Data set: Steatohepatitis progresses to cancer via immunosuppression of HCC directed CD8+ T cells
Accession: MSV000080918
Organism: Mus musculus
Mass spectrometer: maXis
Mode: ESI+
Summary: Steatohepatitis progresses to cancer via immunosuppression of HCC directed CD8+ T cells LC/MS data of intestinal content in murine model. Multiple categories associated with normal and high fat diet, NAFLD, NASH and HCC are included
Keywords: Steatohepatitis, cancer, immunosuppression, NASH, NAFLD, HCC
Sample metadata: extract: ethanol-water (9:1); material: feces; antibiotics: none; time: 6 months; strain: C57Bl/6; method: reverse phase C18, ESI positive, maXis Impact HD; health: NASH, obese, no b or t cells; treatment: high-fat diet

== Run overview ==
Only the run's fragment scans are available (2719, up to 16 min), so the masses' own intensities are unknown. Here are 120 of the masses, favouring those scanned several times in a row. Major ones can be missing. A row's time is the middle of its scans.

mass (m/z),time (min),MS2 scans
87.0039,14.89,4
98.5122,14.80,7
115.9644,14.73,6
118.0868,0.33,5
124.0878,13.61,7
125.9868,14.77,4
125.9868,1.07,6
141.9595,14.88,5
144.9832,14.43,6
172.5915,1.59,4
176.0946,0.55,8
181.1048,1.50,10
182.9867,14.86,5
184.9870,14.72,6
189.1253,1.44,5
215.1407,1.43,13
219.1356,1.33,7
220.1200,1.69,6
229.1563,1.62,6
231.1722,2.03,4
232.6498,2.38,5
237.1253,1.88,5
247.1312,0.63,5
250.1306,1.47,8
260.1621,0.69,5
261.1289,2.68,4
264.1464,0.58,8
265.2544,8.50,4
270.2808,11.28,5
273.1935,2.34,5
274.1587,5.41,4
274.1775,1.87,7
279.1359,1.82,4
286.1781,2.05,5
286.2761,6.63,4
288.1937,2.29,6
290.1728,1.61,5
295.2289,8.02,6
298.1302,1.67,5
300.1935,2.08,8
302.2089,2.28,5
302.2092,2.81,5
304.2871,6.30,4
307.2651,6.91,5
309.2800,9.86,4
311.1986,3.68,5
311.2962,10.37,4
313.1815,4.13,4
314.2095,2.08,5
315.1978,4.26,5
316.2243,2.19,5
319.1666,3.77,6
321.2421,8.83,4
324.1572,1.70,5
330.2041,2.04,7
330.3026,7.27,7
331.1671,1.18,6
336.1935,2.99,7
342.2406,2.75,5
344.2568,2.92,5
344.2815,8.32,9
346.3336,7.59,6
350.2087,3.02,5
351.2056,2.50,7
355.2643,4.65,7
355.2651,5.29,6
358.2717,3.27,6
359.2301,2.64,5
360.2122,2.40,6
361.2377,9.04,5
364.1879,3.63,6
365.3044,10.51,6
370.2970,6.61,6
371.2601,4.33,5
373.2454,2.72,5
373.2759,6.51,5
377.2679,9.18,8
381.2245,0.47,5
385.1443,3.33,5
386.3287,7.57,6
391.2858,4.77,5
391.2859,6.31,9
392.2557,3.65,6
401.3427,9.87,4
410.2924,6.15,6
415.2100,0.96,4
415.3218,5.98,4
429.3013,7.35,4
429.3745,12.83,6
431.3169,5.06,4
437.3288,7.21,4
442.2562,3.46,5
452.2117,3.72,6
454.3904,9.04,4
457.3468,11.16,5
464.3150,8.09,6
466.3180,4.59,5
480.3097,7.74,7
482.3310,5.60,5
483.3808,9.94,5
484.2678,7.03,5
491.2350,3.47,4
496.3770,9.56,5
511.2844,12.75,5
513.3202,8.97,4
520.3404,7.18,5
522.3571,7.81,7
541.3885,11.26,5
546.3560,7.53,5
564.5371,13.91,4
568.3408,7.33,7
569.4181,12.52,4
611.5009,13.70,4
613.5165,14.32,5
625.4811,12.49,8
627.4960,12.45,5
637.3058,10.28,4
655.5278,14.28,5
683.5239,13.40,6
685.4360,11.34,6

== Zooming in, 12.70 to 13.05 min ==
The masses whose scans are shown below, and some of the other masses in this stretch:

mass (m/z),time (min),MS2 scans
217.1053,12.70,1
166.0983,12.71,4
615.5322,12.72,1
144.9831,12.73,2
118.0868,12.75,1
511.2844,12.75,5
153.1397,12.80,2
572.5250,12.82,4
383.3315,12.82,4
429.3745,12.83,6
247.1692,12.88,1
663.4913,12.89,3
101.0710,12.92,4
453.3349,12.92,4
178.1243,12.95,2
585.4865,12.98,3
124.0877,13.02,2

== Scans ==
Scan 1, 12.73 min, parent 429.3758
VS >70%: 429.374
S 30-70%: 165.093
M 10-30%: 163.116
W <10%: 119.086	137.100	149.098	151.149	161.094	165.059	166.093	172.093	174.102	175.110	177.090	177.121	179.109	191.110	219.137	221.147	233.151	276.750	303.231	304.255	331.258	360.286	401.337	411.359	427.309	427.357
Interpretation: The ion is C29H49O2+. This scan alone may not settle the call. Confidence 0.96.
Peak assignments:
- 119.086: C9H11+
- 149.098: C10H13O+
- 151.149: C11H19+
- 165.093: C10H13O2+
- 177.090: C11H13O2+
- 179.109: C11H15O2+
- 219.137: C14H19O2+
- 303.231: C20H31O2+
- 429.374: C29H49O2+ precursor

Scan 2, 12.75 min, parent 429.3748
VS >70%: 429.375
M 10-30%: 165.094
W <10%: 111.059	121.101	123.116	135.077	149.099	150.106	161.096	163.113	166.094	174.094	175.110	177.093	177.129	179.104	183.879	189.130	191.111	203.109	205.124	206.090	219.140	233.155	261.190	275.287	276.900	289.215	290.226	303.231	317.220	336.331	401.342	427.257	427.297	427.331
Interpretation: The ion is C29H49O2+.

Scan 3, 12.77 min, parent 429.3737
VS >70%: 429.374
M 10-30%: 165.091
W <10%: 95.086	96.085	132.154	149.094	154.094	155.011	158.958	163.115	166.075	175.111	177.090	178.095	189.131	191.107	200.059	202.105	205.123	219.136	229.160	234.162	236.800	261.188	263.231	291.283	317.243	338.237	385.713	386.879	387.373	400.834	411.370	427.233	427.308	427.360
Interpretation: Ion formula probably C29H49O2+. Confidence 0.59.
Peak assignments:
- 95.086: C7H11+
- 165.091: C10H13O2+
- 175.111: C12H15O+
- 177.090: C11H13O2+
- 191.107: C12H15O2+
- 205.123: C13H17O2+
- 229.160: C16H21O+
- 261.188: C17H25O2+
- 429.374: C29H49O2+ precursor

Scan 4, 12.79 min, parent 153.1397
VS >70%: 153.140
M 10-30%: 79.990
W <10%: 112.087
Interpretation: Ion formula probably C9H17N2+. This scan alone may not settle the call.

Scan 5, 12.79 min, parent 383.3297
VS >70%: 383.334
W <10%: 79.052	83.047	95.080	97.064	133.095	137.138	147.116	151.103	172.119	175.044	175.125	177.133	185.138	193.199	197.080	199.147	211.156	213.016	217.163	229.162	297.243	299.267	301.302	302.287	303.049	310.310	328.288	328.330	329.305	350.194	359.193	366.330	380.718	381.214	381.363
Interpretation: Ion formula probably C27H43O+. This scan alone may not settle the call.

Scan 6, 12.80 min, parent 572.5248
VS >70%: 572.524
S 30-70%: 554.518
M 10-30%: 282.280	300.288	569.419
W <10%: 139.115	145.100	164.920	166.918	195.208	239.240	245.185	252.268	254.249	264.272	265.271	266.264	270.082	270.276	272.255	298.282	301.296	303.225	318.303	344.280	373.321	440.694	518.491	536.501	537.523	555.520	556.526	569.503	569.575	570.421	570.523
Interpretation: Probably Cer 34:0;O4, C34H69NO5, as [M+H]+. Confidence 0.75.
Peak assignments:
- 239.240: C16H31O+
- 252.268: C17H34N+
- 254.249: C16H32NO+
- 264.272: C18H34N+
- 282.280: C18H36NO+
- 300.288: C18H38NO2+
- 318.303: C18H40NO3+
- 344.280: C19H38NO4+
- 518.491: C34H64NO2+
- 536.501: C34H66NO3+
- 554.518: C34H68NO4+
- 572.524: C34H70NO5+ precursor

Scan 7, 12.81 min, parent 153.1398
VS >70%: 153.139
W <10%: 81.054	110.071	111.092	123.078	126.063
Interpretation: Ion formula probably C9H17N2+.

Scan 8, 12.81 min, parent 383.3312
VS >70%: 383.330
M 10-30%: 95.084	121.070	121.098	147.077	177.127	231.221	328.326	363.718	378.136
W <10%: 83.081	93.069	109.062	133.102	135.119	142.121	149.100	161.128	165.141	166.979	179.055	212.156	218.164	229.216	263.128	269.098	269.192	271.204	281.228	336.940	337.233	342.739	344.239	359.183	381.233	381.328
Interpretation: Ion formula probably C27H43O+. This scan alone may not settle the call.

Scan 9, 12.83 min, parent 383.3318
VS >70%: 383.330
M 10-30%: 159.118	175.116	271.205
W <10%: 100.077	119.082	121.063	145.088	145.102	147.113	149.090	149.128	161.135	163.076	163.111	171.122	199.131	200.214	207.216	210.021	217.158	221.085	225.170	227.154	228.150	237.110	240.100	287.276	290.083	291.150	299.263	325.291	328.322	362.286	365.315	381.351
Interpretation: Ion formula probably C27H43O+.

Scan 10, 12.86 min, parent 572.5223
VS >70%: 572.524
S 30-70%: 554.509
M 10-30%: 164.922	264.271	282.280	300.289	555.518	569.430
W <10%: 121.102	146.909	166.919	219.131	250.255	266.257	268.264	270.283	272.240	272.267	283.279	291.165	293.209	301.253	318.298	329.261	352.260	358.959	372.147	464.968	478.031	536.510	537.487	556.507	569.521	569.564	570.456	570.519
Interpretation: Ion formula probably C34H70NO5+.

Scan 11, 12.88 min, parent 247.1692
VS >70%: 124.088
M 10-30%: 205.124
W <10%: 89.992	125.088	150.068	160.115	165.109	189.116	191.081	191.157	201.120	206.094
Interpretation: The ion is C12H19N6+. This scan alone may not settle the call. Confidence 0.94.
Peak assignments:
- 124.088: C6H10N3+
- 189.116: C10H13N4+

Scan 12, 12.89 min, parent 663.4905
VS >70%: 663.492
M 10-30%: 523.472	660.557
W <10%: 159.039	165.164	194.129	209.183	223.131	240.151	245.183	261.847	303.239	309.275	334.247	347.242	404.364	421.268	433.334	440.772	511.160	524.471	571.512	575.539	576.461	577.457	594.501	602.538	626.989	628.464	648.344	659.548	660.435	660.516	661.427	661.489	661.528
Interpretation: [M+Na]+ of C36H68N2O7; a weak lead is NAGlySer 15:0/16:0, CCCCCCCCCCCCCCC(=O)OC(CCCCCCCC)CCCCCCC(=O)NCC(=O)NC(CO)C(=O)O or something close to it. This ion alone may not settle the call. Confidence 0.66.
Peak assignments:
- 159.039: C3H8N2NaO4+
- 165.164: C12H21+
- 303.239: C17H32N2NaO+
- 309.275: C18H38NaO2+
- 421.268: C21H38N2NaO5+
- 571.512: C33H67N2O5+
- 663.492: C36H68N2NaO7+ precursor

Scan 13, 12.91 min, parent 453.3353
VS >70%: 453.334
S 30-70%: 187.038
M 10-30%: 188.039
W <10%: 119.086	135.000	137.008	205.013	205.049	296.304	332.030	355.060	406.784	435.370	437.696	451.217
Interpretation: Ion formula probably C30H45O3+. This scan alone may not settle the call. Confidence 0.74.
Peak assignments:
- 119.086: C9H11+
- 187.038: C11H7O3+
- 453.334: C30H45O3+ precursor

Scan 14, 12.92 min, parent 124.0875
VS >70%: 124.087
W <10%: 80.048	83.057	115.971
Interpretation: Ion formula probably C6H10N3+. This scan alone may not settle the call.

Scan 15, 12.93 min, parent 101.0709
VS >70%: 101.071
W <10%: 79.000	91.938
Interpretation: Ion formula probably C4H9N2O+. This scan alone may not settle the call.

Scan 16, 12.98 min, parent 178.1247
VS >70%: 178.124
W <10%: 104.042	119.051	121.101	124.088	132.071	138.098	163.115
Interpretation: Ion formula probably C11H16NO+. This scan alone may not settle the call.

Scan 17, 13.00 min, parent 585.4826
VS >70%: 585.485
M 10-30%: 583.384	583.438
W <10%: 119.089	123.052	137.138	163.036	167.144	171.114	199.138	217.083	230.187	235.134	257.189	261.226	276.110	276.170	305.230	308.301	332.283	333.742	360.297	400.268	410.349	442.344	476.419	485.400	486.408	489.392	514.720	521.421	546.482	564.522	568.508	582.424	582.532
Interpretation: Ion formula probably C36H66NaO4+. This ion alone may not settle the call.

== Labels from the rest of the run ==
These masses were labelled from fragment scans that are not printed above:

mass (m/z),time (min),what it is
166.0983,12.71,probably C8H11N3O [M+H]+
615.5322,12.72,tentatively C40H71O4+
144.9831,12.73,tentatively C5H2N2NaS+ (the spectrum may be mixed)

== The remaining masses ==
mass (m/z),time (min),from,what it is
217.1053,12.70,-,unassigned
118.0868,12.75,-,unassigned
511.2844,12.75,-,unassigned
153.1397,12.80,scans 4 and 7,tentatively C9H17N2+
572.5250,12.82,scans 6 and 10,"likely Cer 34:0;O4, C34H69NO5 [M+H]+"
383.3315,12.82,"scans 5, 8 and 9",tentatively C27H43O+
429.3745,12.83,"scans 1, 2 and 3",probably C29H49O2+
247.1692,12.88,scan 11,probably C12H19N6+
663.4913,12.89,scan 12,"tentatively NAGlySer 15:0/16:0 or an isomer, C36H68N2O7 [M+Na]+"
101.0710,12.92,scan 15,tentatively C4H9N2O+
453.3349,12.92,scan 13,tentatively C30H45O3+
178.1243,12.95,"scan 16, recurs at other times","tentatively C11H16NO+ (perhaps background, or a peak's tail)"
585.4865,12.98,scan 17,tentatively C36H66NaO4+
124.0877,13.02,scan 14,tentatively C6H10N3+